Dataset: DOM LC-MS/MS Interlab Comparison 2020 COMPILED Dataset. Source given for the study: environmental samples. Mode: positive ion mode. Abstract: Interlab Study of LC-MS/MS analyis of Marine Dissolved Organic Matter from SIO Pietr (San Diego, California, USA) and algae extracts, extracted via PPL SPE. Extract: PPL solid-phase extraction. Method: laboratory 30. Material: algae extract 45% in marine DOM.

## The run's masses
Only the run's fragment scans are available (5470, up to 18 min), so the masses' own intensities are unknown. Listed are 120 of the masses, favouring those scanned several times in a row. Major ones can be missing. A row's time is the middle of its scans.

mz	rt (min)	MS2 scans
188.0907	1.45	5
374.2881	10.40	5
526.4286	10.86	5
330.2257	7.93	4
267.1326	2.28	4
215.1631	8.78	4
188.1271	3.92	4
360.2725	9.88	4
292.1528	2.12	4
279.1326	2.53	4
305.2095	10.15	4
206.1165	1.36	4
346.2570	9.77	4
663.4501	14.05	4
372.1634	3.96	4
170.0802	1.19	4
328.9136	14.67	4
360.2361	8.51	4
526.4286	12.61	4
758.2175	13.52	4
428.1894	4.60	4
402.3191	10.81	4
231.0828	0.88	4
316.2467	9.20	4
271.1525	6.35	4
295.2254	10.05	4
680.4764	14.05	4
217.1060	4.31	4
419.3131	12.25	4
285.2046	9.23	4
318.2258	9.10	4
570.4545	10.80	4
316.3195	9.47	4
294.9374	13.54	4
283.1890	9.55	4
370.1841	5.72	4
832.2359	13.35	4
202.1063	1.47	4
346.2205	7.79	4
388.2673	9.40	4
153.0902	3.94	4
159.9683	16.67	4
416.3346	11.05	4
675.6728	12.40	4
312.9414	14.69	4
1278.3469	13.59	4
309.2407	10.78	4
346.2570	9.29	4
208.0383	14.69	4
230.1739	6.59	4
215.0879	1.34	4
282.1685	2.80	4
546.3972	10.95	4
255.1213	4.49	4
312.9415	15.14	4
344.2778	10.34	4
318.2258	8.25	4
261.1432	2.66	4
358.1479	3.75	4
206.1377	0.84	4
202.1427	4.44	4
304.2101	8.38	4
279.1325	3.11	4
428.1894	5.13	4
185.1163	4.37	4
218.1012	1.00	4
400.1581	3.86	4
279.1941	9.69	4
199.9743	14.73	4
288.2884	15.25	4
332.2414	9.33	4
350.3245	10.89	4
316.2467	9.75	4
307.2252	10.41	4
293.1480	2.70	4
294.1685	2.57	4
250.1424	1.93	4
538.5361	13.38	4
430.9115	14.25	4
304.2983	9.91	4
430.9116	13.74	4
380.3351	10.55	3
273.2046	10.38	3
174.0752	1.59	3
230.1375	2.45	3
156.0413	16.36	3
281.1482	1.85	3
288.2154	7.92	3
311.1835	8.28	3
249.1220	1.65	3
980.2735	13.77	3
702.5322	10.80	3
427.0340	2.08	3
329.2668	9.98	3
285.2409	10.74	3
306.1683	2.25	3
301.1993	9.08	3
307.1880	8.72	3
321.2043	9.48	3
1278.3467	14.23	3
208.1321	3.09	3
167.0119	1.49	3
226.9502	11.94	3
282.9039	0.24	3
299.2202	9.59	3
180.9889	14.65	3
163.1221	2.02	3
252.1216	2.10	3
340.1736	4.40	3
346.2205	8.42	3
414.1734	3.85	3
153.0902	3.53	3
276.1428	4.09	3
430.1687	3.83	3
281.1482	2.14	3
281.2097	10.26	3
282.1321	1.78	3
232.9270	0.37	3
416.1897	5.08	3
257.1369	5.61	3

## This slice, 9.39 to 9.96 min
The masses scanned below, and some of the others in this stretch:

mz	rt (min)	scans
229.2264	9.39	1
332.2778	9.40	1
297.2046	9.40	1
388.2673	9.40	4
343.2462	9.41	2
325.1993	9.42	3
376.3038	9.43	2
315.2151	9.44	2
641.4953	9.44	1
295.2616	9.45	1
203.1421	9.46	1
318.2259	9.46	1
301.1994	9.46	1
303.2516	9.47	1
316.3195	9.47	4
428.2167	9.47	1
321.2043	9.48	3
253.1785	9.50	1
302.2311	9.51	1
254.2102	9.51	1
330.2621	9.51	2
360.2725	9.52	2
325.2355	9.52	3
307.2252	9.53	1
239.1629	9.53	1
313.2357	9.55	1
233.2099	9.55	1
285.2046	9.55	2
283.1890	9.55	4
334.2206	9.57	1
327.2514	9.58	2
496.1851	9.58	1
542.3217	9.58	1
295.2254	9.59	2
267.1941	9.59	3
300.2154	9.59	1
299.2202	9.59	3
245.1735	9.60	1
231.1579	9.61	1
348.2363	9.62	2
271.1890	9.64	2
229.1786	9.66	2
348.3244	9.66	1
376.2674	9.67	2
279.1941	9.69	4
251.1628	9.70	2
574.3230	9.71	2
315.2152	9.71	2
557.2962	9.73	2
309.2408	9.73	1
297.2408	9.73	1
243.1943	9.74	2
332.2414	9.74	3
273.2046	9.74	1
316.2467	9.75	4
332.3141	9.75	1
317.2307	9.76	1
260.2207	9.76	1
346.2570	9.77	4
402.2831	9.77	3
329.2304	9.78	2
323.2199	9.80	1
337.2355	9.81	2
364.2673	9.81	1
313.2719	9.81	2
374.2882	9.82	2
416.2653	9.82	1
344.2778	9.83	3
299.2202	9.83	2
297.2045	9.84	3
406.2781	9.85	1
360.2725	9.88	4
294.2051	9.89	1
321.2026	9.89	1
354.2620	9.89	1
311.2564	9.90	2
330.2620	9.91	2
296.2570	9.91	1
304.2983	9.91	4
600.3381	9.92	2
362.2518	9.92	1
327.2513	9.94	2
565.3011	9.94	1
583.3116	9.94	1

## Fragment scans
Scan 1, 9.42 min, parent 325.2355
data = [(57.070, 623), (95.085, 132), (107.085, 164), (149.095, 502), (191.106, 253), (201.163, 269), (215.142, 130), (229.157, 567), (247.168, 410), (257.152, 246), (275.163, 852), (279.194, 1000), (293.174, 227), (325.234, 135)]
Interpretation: Ion C19H33O4+, likely [M+H]+ of C19H32O4; structure open. Estimated probability 0.73.
Peak formulas, by exact mass:
- 57.070 C4H9+
- 95.085 C7H11+
- 107.085 C8H11+
- 149.095 C10H13O+
- 229.157 C16H21O+
- 247.168 C16H23O2+
- 279.194 C17H27O3+ (loss of C2H6O)
- 325.234 precursor

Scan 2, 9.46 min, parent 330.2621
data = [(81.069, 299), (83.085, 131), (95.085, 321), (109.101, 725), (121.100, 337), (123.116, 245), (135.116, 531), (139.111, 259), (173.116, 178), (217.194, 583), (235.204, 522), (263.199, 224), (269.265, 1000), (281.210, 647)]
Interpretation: Ion C18H36NO4+, likely [M+NH4]+ of C18H32O4; structure open. Estimated probability 0.99.
Peak formulas, by exact mass:
- 81.069 C6H9+
- 83.085 C6H11+
- 95.085 C7H11+
- 109.101 C8H13+
- 121.100 C9H13+
- 123.116 C9H15+
- 135.116 C10H15+
- 139.111 C9H15O+
- 173.116 C9H17O3+
- 217.194 C16H25+
- 235.204 C16H27O+
- 263.199 C17H27O2+
- 281.210 C17H29O3+

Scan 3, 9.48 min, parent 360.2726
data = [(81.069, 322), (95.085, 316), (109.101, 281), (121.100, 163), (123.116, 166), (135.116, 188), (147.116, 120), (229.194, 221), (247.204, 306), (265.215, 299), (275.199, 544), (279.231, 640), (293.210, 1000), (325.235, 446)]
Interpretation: Composition C19H38NO5+; not identified further. Estimated probability 1.00.
Peak formulas, by exact mass:
- 81.069 C6H9+
- 95.085 C7H11+
- 109.101 C8H13+
- 121.100 C9H13+
- 123.116 C9H15+
- 135.116 C10H15+
- 147.116 C11H15+
- 229.194 C17H25+
- 247.204 C17H27O+
- 265.215 C17H29O2+
- 275.199 C18H27O2+
- 279.231 C18H31O2+
- 293.210 C18H29O3+
- 325.235 C19H33O4+ (loss of H2O + NH3)

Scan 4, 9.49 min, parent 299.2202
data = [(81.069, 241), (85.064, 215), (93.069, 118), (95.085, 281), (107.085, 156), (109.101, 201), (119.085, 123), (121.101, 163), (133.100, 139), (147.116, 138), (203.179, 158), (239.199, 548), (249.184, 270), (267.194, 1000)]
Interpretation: Composition C17H31O4+; not identified further. Estimated probability 1.00.
Peak formulas, by exact mass:
- 81.069 C6H9+
- 85.064 C5H9O+
- 93.069 C7H9+
- 95.085 C7H11+
- 107.085 C8H11+
- 109.101 C8H13+
- 119.085 C9H11+
- 121.101 C9H13+
- 133.100 C10H13+
- 147.116 C11H15+
- 203.179 C15H23+
- 239.199 C15H27O2+ (loss of C2H4O2)
- 249.184 C16H25O2+
- 267.194 C16H27O3+ (loss of CH4O)

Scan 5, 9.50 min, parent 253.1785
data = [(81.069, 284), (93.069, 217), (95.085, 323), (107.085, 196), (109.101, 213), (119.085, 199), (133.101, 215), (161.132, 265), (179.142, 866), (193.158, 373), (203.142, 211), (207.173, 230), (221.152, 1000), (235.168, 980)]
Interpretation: Composition C15H25O3+; not identified further. Estimated probability 1.00.
Peak formulas, by exact mass:
- 81.069 C6H9+
- 93.069 C7H9+
- 95.085 C7H11+
- 107.085 C8H11+
- 109.101 C8H13+
- 119.085 C9H11+
- 133.101 C10H13+
- 161.132 C12H17+ (loss of C3H8O3)
- 179.142 C12H19O+ (loss of C3H6O2)
- 193.158 C13H21O+ (loss of C2H4O2)
- 203.142 C14H19O+
- 207.173 C14H23O+ (loss of CH2O2)
- 221.152 C14H21O2+ (loss of CH4O)
- 235.168 C15H23O2+ (loss of H2O)

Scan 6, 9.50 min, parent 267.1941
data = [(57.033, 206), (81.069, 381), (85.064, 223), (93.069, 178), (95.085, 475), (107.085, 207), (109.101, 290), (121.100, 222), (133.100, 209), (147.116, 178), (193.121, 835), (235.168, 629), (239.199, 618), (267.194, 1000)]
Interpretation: Composition C16H27O3+; not identified further. Estimated probability 1.00.
Peak formulas, by exact mass:
- 57.033 C3H5O+
- 81.069 C6H9+
- 85.064 C5H9O+
- 93.069 C7H9+
- 95.085 C7H11+
- 107.085 C8H11+
- 109.101 C8H13+
- 121.100 C9H13+
- 133.100 C10H13+
- 147.116 C11H15+
- 193.121 C12H17O2+ (loss of C4H10O)
- 235.168 C15H23O2+ (loss of CH4O)
- 239.199 C15H27O2+ (loss of CO)
- 267.194 precursor

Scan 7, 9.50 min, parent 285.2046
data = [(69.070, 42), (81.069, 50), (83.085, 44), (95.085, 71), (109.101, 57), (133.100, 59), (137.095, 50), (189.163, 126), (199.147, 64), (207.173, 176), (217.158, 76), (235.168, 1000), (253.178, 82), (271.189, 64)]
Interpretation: Ion C16H29O4+, likely [M+H]+ of C16H28O4; structure open. Estimated probability 0.88.
Peak formulas, by exact mass:
- 69.070 C5H9+
- 81.069 C6H9+
- 83.085 C6H11+
- 95.085 C7H11+
- 109.101 C8H13+
- 133.100 C10H13+
- 137.095 C9H13O+
- 189.163 C14H21+
- 199.147 C15H19+
- 207.173 C14H23O+ (loss of C2H6O3)
- 217.158 C15H21O+
- 235.168 C15H23O2+
- 253.178 C15H25O3+ (loss of CH4O)
- 271.189 C15H27O4+ (loss of CH2)

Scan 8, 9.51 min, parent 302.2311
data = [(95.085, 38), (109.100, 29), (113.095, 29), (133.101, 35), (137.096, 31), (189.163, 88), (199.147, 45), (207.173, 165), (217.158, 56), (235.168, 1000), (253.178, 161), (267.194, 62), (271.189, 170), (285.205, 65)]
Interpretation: Composition C16H32NO4+; not identified further. Estimated probability 1.00.
Peak formulas, by exact mass:
- 189.163 C14H21+
- 199.147 C15H19+
- 207.173 C14H23O+
- 217.158 C15H21O+
- 235.168 C15H23O2+
- 253.178 C15H25O3+
- 267.194 C16H27O3+ (loss of H2O + NH3)
- 271.189 C15H27O4+ (loss of CH5N)
- 285.205 C16H29O4+ (loss of NH3)

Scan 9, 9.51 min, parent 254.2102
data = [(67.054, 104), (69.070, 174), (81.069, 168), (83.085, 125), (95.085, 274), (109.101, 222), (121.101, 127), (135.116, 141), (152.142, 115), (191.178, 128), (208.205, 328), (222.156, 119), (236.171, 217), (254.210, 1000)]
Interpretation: Composition C15H28NO2+; not identified further. Estimated probability 1.00.
Peak formulas, by exact mass:
- 67.054 C5H7+
- 69.070 C5H9+
- 81.069 C6H9+
- 83.085 C6H11+
- 95.085 C7H11+
- 109.101 C8H13+
- 121.101 C9H13+
- 135.116 C10H15+
- 152.142 C10H18N+
- 191.178 C14H23+ (loss of CH5NO2)
- 208.205 C14H26N+ (loss of CH2O2)
- 254.210 precursor

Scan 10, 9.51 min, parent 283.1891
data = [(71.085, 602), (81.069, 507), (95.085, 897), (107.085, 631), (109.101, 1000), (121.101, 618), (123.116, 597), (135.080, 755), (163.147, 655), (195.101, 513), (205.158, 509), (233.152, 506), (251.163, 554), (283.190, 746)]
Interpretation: Composition C16H27O4+; not identified further. Estimated probability 1.00.
Peak formulas, by exact mass:
- 71.085 C5H11+
- 81.069 C6H9+
- 95.085 C7H11+
- 107.085 C8H11+
- 109.101 C8H13+
- 121.101 C9H13+
- 123.116 C9H15+
- 135.080 C9H11O+
- 163.147 C12H19+
- 195.101 C11H15O3+ (loss of C5H12O)
- 205.158 C14H21O+ (loss of C2H6O3)
- 233.152 C15H21O2+
- 251.163 C15H23O3+ (loss of CH4O)
- 283.190 precursor

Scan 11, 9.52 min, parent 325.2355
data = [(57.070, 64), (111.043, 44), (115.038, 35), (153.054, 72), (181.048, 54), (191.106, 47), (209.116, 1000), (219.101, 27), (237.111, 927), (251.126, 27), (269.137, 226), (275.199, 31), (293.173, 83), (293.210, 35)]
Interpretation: Composition C19H33O4+; not identified further. This scan alone may not settle the call. Some main peaks are unassigned, so the spectrum may be mixed.

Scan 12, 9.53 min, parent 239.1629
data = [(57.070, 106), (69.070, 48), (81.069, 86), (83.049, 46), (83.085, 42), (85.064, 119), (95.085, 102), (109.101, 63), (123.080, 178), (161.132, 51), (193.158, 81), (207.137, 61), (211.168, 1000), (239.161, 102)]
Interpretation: Composition C14H23O3+; not identified further. Estimated probability 0.99.
Peak formulas, by exact mass:
- 57.070 C4H9+
- 69.070 C5H9+
- 81.069 C6H9+
- 83.049 C5H7O+
- 83.085 C6H11+
- 85.064 C5H9O+
- 95.085 C7H11+
- 109.101 C8H13+
- 123.080 C8H11O+
- 161.132 C12H17+ (loss of C2H6O3)
- 193.158 C13H21O+ (loss of CH2O2)
- 207.137 C13H19O2+ (loss of CH4O)
- 211.168 C13H23O2+ (loss of CO)
- 239.161 precursor

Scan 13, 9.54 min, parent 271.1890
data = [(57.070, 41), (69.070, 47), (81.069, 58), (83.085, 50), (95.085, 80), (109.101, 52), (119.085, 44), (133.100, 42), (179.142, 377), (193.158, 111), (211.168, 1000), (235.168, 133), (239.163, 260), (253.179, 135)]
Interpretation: Composition C15H27O4+; not identified further. Estimated probability 1.00.
Peak formulas, by exact mass:
- 57.070 C4H9+
- 69.070 C5H9+
- 81.069 C6H9+
- 83.085 C6H11+
- 95.085 C7H11+
- 109.101 C8H13+
- 119.085 C9H11+
- 133.100 C10H13+
- 179.142 C12H19O+ (loss of C3H8O3)
- 193.158 C13H21O+ (loss of C2H6O3)
- 211.168 C13H23O2+ (loss of C2H4O2)
- 235.168 C15H23O2+ (loss of 2 H2O)
- 239.163 C14H23O3+ (loss of CH4O)
- 253.179 C15H25O3+ (loss of H2O)

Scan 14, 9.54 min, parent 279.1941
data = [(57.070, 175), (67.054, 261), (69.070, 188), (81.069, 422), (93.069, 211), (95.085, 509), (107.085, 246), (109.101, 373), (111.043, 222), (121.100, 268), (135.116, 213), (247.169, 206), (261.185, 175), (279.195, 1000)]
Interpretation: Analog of FA 18:4; mass difference +1.9793, +O -CH2. Ion C17H27O3+, neutral C17H26O3. The formula is firmer than the structure.
Peak formulas, by exact mass:
- 57.070 C4H9+
- 67.054 C5H7+
- 69.070 C5H9+
- 81.069 C6H9+
- 93.069 C7H9+
- 95.085 C7H11+
- 107.085 C8H11+
- 109.101 C8H13+
- 111.043 C6H7O2+
- 121.100 C9H13+
- 135.116 C10H15+
- 279.195 precursor

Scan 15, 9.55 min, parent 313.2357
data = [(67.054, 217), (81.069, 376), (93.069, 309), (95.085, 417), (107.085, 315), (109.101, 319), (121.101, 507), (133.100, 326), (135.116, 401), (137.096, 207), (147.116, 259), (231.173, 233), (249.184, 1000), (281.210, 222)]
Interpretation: Appears at about the same time as scan 2, and together they fit one molecule, C18H32O4, as [M+NH4]+ there and [M+H]+ here. [M+H]+ of C18H32O4; a weak lead is dimethyl (E)-hexadec-7-enedioate, COC(=O)CCCCCC=CCCCCCCCC(=O)OC or something close to it. Estimated probability 0.51.
Peak formulas, by exact mass:
- 67.054 C5H7+
- 81.069 C6H9+
- 93.069 C7H9+
- 95.085 C7H11+
- 107.085 C8H11+
- 109.101 C8H13+
- 121.101 C9H13+
- 133.100 C10H13+
- 135.116 C10H15+
- 137.096 C9H13O+
- 147.116 C11H15+
- 231.173 C16H23O+
- 249.184 C16H25O2+
- 281.210 C17H29O3+ (loss of CH4O)
Chance of each structure for C18H32O4 [M+H]+:
- dimethyl (E)-hexadec-7-enedioate, COC(=O)CCCCCC=CCCCCCCCC(=O)OC: 35%
- none of these: 65%

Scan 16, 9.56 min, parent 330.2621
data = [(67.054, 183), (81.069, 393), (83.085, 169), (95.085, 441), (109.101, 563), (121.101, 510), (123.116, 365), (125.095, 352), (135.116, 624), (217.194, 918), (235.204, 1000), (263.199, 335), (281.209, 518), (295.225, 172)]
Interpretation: Comes out with scan 15, and together they fit one molecule, C18H32O4, as [M+H]+ there and [M+NH4]+ here. That would make the ion C18H36NO4+.
Peak formulas, by exact mass:
- 67.054 C5H7+
- 81.069 C6H9+
- 83.085 C6H11+
- 95.085 C7H11+
- 109.101 C8H13+
- 121.101 C9H13+
- 123.116 C9H15+
- 125.095 C8H13O+
- 135.116 C10H15+
- 217.194 C16H25+
- 235.204 C16H27O+
- 263.199 C17H27O2+
- 281.209 C17H29O3+
- 295.225 C18H31O3+ (loss of H2O + NH3)

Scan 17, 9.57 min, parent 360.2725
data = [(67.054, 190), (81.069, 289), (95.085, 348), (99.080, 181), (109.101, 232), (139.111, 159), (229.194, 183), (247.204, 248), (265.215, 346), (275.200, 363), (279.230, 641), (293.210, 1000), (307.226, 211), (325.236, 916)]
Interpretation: Composition C19H38NO5+; not identified further. Estimated probability 1.00.
Peak formulas, by exact mass:
- 67.054 C5H7+
- 81.069 C6H9+
- 95.085 C7H11+
- 99.080 C6H11O+
- 109.101 C8H13+
- 139.111 C9H15O+
- 229.194 C17H25+
- 247.204 C17H27O+
- 265.215 C17H29O2+
- 275.200 C18H27O2+
- 279.230 C18H31O2+
- 293.210 C18H29O3+
- 307.226 C19H31O3+ (loss of 2 H2O + NH3)
- 325.236 C19H33O4+ (loss of H2O + NH3)

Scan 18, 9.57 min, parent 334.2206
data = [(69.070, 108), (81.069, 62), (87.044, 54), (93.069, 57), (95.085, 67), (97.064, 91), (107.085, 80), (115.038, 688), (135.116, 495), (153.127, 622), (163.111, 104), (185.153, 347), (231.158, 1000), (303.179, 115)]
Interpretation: Composition C16H32NO6+; not identified further. Estimated probability 1.00. Class: Fatty Acyls.
Peak formulas, by exact mass:
- 69.070 C5H9+
- 81.069 C6H9+
- 87.044 C4H7O2+
- 93.069 C7H9+
- 95.085 C7H11+
- 97.064 C6H9O+
- 107.085 C8H11+
- 115.038 C5H7O3+
- 135.116 C10H15+
- 153.127 C10H17O+
- 163.111 C11H15O+
- 185.153 C11H21O2+
- 231.158 C12H23O4+
- 303.179 C15H27O6+ (loss of CH5N)

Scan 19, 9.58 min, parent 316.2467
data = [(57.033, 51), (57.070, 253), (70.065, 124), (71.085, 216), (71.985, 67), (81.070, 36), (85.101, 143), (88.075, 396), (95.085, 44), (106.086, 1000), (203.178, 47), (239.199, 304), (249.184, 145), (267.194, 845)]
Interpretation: Composition C17H34NO4+; not identified further. Estimated probability 1.00.
Peak formulas, by exact mass:
- 57.033 C3H5O+
- 57.070 C4H9+
- 71.085 C5H11+
- 85.101 C6H13+
- 95.085 C7H11+
- 203.178 C15H23+
- 239.199 C15H27O2+ (loss of C2H7NO2)
- 249.184 C16H25O2+
- 267.194 C16H27O3+

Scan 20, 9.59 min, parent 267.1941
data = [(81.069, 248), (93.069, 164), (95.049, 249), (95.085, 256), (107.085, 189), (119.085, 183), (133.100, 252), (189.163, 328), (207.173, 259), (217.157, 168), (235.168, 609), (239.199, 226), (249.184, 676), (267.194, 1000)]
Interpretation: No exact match. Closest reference: Methyl jasmonate, CCC=CCC1C(=O)CCC1CC(=O)OC ([M+H]+ 225.1485), shifted by +42.0470 (+C3H6). Likely C16H26O3, observed as [M+H]+. Treat the relationship as a lead only.
Peak formulas, by exact mass:
- 81.069 C6H9+
- 93.069 C7H9+
- 95.049 C6H7O+
- 95.085 C7H11+
- 107.085 C8H11+
- 119.085 C9H11+
- 133.100 C10H13+
- 189.163 C14H21+ (loss of C2H6O3)
- 207.173 C14H23O+ (loss of C2H4O2)
- 217.157 C15H21O+
- 235.168 C15H23O2+ (loss of CH4O)
- 249.184 C16H25O2+ (loss of H2O)
- 267.194 precursor

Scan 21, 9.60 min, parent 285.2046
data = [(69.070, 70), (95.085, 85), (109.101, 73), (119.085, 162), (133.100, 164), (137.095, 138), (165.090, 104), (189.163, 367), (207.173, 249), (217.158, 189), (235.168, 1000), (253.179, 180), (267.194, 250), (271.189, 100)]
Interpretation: Ion C16H29O4+, likely [M+H]+ of C16H28O4; structure open. Estimated probability 0.87.
Peak formulas, by exact mass:
- 69.070 C5H9+
- 95.085 C7H11+
- 109.101 C8H13+
- 119.085 C9H11+
- 133.100 C10H13+
- 137.095 C9H13O+
- 189.163 C14H21+
- 207.173 C14H23O+ (loss of C2H6O3)
- 217.158 C15H21O+
- 235.168 C15H23O2+
- 253.179 C15H25O3+ (loss of CH4O)
- 267.194 C16H27O3+ (loss of H2O)
- 271.189 C15H27O4+ (loss of CH2)

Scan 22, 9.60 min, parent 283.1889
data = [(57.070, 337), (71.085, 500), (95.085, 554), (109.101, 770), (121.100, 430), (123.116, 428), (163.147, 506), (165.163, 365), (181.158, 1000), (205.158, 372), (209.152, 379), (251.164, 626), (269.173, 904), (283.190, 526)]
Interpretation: Composition C16H27O4+; not identified further. Estimated probability 0.97.
Peak formulas, by exact mass:
- 57.070 C4H9+
- 71.085 C5H11+
- 95.085 C7H11+
- 109.101 C8H13+
- 121.100 C9H13+
- 123.116 C9H15+
- 163.147 C12H19+
- 165.163 C12H21+
- 181.158 C12H21O+
- 205.158 C14H21O+ (loss of C2H6O3)
- 209.152 C13H21O2+ (loss of C3H6O2)
- 251.164 C15H23O3+ (loss of CH4O)
- 269.173 C15H25O4+ (loss of CH2)
- 283.190 precursor

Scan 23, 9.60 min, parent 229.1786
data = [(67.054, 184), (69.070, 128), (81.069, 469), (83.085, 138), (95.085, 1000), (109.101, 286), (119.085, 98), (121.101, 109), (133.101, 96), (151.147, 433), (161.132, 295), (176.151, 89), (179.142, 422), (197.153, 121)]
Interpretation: Ion C13H25O3+, likely [M+H]+ of C13H24O3; structure open. Estimated probability 0.95.
Peak formulas, by exact mass:
- 67.054 C5H7+
- 69.070 C5H9+
- 81.069 C6H9+
- 83.085 C6H11+
- 95.085 C7H11+
- 109.101 C8H13+
- 119.085 C9H11+
- 121.101 C9H13+
- 133.101 C10H13+
- 151.147 C11H19+ (loss of C2H6O3)
- 161.132 C12H17+
- 179.142 C12H19O+
- 197.153 C12H21O2+ (loss of CH4O)

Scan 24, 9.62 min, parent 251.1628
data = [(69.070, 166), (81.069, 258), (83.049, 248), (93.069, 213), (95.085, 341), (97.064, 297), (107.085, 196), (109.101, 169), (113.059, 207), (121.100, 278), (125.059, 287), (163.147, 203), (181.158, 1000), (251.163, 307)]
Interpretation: Composition C15H23O3+; not identified further. Estimated probability 1.00.
Peak formulas, by exact mass:
- 69.070 C5H9+
- 81.069 C6H9+
- 83.049 C5H7O+
- 93.069 C7H9+
- 95.085 C7H11+
- 97.064 C6H9O+
- 107.085 C8H11+
- 109.101 C8H13+
- 113.059 C6H9O2+
- 121.100 C9H13+
- 125.059 C7H9O2+
- 163.147 C12H19+ (loss of C3H4O3)
- 181.158 C12H21O+ (loss of C3H2O2)
- 251.163 precursor

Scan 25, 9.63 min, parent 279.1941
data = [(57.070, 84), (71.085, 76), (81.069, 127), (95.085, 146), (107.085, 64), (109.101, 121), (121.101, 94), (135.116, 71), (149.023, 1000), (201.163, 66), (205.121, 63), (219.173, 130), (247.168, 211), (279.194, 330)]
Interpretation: Composition C17H27O3+; not identified further.

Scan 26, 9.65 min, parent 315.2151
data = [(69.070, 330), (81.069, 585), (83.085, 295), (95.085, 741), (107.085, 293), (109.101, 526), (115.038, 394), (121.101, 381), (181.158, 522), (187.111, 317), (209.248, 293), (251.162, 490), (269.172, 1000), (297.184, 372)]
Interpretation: Ion C17H31O5+, likely [M+H]+ of C17H30O5; structure open. Estimated probability 0.72.
Peak formulas, by exact mass:
- 69.070 C5H9+
- 81.069 C6H9+
- 83.085 C6H11+
- 95.085 C7H11+
- 107.085 C8H11+
- 109.101 C8H13+
- 115.038 C5H7O3+
- 121.101 C9H13+
- 181.158 C12H21O+
- 251.162 C15H23O3+

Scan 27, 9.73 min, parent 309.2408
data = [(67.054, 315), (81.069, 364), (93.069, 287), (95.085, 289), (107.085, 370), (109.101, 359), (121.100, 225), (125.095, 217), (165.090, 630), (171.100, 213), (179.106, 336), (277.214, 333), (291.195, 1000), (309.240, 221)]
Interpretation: Composition C19H33O3+; not identified further. Estimated probability 1.00.
Peak formulas, by exact mass:
- 67.054 C5H7+
- 81.069 C6H9+
- 93.069 C7H9+
- 95.085 C7H11+
- 107.085 C8H11+
- 109.101 C8H13+
- 121.100 C9H13+
- 125.095 C8H13O+
- 165.090 C10H13O2+
- 171.100 C9H15O3+
- 179.106 C11H15O2+
- 277.214 C18H29O2+ (loss of CH4O)
- 309.240 precursor

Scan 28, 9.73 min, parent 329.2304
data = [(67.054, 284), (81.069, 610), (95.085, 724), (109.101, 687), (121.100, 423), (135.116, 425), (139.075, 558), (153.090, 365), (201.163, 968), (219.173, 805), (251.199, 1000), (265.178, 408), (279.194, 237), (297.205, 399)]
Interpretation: Ion C18H33O5+, likely [M+H]+ of C18H32O5; structure open. Estimated probability 0.90.
Peak formulas, by exact mass:
- 67.054 C5H7+
- 81.069 C6H9+
- 95.085 C7H11+
- 109.101 C8H13+
- 121.100 C9H13+
- 135.116 C10H15+
- 139.075 C8H11O2+
- 153.090 C9H13O2+
- 201.163 C15H21+
- 219.173 C15H23O+
- 251.199 C16H27O2+ (loss of C2H6O3)
- 265.178 C16H25O3+
- 279.194 C17H27O3+
- 297.205 C17H29O4+ (loss of CH4O)

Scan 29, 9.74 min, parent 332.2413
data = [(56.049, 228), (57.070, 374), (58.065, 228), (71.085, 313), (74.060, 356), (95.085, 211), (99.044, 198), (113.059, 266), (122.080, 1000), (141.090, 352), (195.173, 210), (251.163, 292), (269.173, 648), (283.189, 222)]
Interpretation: Comes out with scan 26, and the two masses fit one molecule, C17H30O5, as [M+H]+ there and [M+NH4]+ here. The ion is then C17H34NO5+.
Peak formulas, by exact mass:
- 57.070 C4H9+
- 71.085 C5H11+
- 95.085 C7H11+
- 99.044 C5H7O2+
- 113.059 C6H9O2+
- 141.090 C8H13O2+
- 195.173 C13H23O+
- 251.163 C15H23O3+
- 269.173 C15H25O4+
- 283.189 C16H27O4+

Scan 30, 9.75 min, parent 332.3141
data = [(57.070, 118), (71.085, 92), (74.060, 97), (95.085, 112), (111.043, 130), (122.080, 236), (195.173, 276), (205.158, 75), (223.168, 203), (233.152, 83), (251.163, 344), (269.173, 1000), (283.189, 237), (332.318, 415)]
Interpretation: Best ion formula, uncertain: C19H42NO3+. The call may need more than this one scan. Some main peaks are unassigned, so the spectrum may be mixed.

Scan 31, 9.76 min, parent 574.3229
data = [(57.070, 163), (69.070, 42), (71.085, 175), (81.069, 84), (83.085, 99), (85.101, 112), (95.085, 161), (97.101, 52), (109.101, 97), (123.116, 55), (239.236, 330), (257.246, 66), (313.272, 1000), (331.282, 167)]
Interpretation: A weak lead: SQMG 16:0, C25H48O11S, [M+NH4]+. Estimated probability 0.59.
Peak formulas, by exact mass:
- 57.070 C4H9+
- 69.070 C5H9+
- 71.085 C5H11+
- 81.069 C6H9+
- 83.085 C6H11+
- 85.101 C6H13+
- 95.085 C7H11+
- 97.101 C7H13+
- 109.101 C8H13+
- 123.116 C9H15+
- 239.236 C16H31O+
- 257.246 C16H33O2+
- 313.272 C19H37O3+
- 331.282 C19H39O4+

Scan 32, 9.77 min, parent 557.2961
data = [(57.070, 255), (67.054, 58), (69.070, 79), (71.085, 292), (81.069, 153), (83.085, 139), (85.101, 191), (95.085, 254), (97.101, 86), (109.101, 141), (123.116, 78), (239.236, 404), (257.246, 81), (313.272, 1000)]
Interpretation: Comes out with scan 31, and the two masses fit one molecule, C25H48O11S, as [M+NH4]+ there and [M+H]+ here. Probably SQMG 16:0, C25H48O11S, as [M+H]+. Estimated probability 0.73.
Peak formulas, by exact mass:
- 57.070 C4H9+
- 67.054 C5H7+
- 69.070 C5H9+
- 71.085 C5H11+
- 81.069 C6H9+
- 83.085 C6H11+
- 85.101 C6H13+
- 95.085 C7H11+
- 97.101 C7H13+
- 109.101 C8H13+
- 123.116 C9H15+
- 239.236 C16H31O+
- 257.246 C16H33O2+
- 313.272 C19H37O3+

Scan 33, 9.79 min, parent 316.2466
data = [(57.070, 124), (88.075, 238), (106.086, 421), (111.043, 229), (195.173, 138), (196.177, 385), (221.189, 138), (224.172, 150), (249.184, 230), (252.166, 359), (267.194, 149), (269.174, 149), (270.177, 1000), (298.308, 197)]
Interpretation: Composition C17H34NO4+; not identified further.

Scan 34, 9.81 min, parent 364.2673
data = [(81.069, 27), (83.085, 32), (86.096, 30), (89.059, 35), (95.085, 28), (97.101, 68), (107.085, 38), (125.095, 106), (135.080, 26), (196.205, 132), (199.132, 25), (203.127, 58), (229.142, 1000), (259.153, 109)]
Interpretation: Ion C18H38NO6+, likely [M+NH4]+ of C18H34O6; structure open. Some main peaks are unassigned, so the spectrum may be mixed.

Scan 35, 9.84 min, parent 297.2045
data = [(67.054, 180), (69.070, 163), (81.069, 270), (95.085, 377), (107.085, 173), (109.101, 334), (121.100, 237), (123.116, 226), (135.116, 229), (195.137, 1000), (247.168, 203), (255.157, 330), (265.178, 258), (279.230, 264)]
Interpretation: Best ion formula, uncertain: C17H29O4+. Estimated probability 0.79.
Peak formulas, by exact mass:
- 67.054 C5H7+
- 69.070 C5H9+
- 81.069 C6H9+
- 95.085 C7H11+
- 107.085 C8H11+
- 109.101 C8H13+
- 121.100 C9H13+
- 123.116 C9H15+
- 135.116 C10H15+
- 195.137 C12H19O2+
- 247.168 C16H23O2+
- 255.157 C14H23O4+ (loss of C3H6)
- 265.178 C16H25O3+ (loss of CH4O)

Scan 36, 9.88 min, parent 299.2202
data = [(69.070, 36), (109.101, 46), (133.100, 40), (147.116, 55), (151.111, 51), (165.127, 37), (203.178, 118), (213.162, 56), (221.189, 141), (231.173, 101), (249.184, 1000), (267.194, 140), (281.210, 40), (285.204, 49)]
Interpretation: A weak lead: FA 16:2;O2 methyl ester, C17H30O4, [M+H]+. Estimated probability 0.55.
Peak formulas, by exact mass:
- 109.101 C8H13+
- 147.116 C11H15+
- 151.111 C10H15O+
- 203.178 C15H23+
- 213.162 C16H21+
- 221.189 C15H25O+ (loss of C2H6O3)
- 231.173 C16H23O+
- 249.184 C16H25O2+
- 267.194 C16H27O3+ (loss of CH4O)
- 285.204 C16H29O4+ (loss of CH2)

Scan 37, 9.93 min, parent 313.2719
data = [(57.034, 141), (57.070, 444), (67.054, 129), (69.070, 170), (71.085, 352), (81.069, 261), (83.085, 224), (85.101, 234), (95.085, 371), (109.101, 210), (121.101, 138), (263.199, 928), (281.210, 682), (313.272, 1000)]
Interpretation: Composition C19H37O3+; not identified further. Estimated probability 0.99.
Peak formulas, by exact mass:
- 57.034 C3H5O+
- 57.070 C4H9+
- 67.054 C5H7+
- 69.070 C5H9+
- 71.085 C5H11+
- 81.069 C6H9+
- 83.085 C6H11+
- 85.101 C6H13+
- 95.085 C7H11+
- 109.101 C8H13+
- 121.101 C9H13+
- 313.272 precursor

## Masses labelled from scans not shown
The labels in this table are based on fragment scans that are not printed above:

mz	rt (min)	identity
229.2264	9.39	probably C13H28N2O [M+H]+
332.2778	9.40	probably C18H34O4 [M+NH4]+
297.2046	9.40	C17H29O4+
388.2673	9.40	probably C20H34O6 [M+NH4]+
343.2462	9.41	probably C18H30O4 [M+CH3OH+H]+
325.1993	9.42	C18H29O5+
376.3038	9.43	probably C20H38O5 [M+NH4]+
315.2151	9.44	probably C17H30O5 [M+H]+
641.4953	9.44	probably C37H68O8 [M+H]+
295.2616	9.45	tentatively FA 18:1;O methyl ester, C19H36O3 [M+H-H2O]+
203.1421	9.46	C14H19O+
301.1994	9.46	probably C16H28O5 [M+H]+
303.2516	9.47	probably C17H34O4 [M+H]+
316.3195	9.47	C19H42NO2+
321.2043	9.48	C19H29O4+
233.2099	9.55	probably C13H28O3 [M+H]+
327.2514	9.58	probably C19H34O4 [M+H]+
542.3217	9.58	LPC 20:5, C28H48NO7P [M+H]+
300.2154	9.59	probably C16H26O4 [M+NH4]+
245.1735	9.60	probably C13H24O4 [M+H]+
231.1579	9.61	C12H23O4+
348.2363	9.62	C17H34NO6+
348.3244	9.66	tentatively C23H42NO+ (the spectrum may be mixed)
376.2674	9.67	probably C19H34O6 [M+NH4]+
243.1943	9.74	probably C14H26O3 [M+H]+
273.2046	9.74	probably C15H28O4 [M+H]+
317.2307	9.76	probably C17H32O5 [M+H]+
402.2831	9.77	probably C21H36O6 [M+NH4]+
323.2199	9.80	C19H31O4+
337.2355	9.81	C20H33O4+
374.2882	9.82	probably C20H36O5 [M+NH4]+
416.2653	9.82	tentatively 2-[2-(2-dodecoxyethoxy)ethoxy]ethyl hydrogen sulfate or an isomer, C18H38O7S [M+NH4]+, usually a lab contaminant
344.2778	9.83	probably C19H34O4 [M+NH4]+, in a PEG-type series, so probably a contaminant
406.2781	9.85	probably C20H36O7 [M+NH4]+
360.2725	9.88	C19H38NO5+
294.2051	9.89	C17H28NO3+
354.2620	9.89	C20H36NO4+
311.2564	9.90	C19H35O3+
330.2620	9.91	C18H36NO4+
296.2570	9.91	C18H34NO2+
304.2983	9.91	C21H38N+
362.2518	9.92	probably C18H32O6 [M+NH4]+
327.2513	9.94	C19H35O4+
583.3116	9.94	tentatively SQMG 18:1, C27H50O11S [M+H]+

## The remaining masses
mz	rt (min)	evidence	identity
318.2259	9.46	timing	probably [M+NH4]+ of the molecule that gives 301.1994 (C16H28O5)
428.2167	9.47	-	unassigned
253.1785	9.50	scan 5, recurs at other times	C15H25O3+ (perhaps background, or a peak's tail)
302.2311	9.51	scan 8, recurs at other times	C16H32NO4+ (perhaps background, or a peak's tail)
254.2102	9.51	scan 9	C15H28NO2+
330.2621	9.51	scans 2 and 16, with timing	probably [M+NH4]+ of the molecule that gives 313.2357 (tentatively dimethyl (E)-hexadec-7-enedioate or an isomer)
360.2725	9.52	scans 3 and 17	C19H38NO5+
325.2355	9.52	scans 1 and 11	probably C19H32O4 [M+H]+
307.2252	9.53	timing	probably [M+H-H2O]+ of the molecule that gives 325.2355 (C19H32O4)
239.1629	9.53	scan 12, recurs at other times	C14H23O3+ (perhaps background, or a peak's tail)
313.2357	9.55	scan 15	tentatively dimethyl (E)-hexadec-7-enedioate or an isomer, C18H32O4 [M+H]+
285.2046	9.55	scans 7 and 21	probably C16H28O4 [M+H]+
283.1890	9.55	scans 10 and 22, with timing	probably [M+H]+ of the molecule that gives 300.2154 (C16H26O4)
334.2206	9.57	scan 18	C16H32NO6+
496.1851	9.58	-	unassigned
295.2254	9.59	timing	probably [M+H-H2O]+ of the molecule that gives 313.2357 (tentatively dimethyl (E)-hexadec-7-enedioate or an isomer)
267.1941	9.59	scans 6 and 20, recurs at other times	probably C16H26O3 [M+H]+ (perhaps background, or a peak's tail)
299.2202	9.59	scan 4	C17H31O4+
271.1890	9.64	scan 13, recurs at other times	C15H27O4+ (perhaps background, or a peak's tail)
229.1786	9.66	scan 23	probably C13H24O3 [M+H]+
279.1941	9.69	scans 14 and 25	C17H27O3+
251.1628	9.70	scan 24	C15H23O3+
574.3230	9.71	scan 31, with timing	probably [M+NH4]+ of the molecule that gives 557.2962 (likely SQMG 16:0)
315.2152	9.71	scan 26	probably C17H30O5 [M+H]+
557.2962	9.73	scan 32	likely SQMG 16:0, C25H48O11S [M+H]+
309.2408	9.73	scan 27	C19H33O3+
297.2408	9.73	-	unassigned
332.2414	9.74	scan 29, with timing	probably [M+NH4]+ of the molecule that gives 315.2152 (C17H30O5)
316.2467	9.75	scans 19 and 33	C17H34NO4+
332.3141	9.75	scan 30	tentatively C19H42NO3+ (the spectrum may be mixed)
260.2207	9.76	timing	probably [M+NH4]+ of the molecule that gives 243.1943 (C14H26O3)
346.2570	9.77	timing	probably [M+NH4]+ of the molecule that gives 329.2304 (C18H32O5)
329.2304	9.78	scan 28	probably C18H32O5 [M+H]+
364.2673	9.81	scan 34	probably C18H34O6 [M+NH4]+ (the spectrum may be mixed)
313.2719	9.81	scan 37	C19H37O3+
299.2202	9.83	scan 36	tentatively FA 16:2;O2 methyl ester, C17H30O4 [M+H]+
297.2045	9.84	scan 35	tentatively C17H29O4+
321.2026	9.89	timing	probably [M+Na]+ of the molecule that gives 299.2202 (tentatively FA 16:2;O2 methyl ester)
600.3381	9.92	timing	probably [M+NH4]+ of the molecule that gives 583.3116 (tentatively SQMG 18:1)
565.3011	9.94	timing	probably [M+H-H2O]+ of the molecule that gives 583.3116 (tentatively SQMG 18:1)

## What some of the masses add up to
- At 9.46 min, 2 masses probably come from one molecule, C16H28O5: 301.1994 [M+H]+ and 318.2259 [M+NH4]+.
- At 9.52 min, 2 masses probably come from one molecule, C19H32O4: 325.2355 [M+H]+ and 307.2252 [M+H-H2O]+.
- At 9.55 min, 3 masses probably come from one molecule, tentatively dimethyl (E)-hexadec-7-enedioate or an isomer (C18H32O4): 313.2357 [M+H]+, 330.2621 [M+NH4]+ and 295.2254 [M+H-H2O]+.
- At 9.59 min, 2 masses probably come from one molecule, C16H26O4: 300.2154 [M+NH4]+ and 283.1890 [M+H]+.
- At 9.71 min, 2 masses probably come from one molecule, C17H30O5: 315.2152 [M+H]+ and 332.2414 [M+NH4]+.
- At 9.73 min, 2 masses probably come from one molecule, likely SQMG 16:0 (C25H48O11S): 557.2962 [M+H]+ and 574.3230 [M+NH4]+.
- At 9.74 min, 2 masses probably come from one molecule, C14H26O3: 243.1943 [M+H]+ and 260.2207 [M+NH4]+.
- At 9.78 min, 2 masses probably come from one molecule, C18H32O5: 329.2304 [M+H]+ and 346.2570 [M+NH4]+.
- At 9.83 min, 2 masses probably come from one molecule, tentatively FA 16:2;O2 methyl ester (C17H30O4): 299.2202 [M+H]+ and 321.2026 [M+Na]+.
- At 9.94 min, 3 masses probably come from one molecule, tentatively SQMG 18:1 (C27H50O11S): 583.3116 [M+H]+, 600.3381 [M+NH4]+ and 565.3011 [M+H-H2O]+.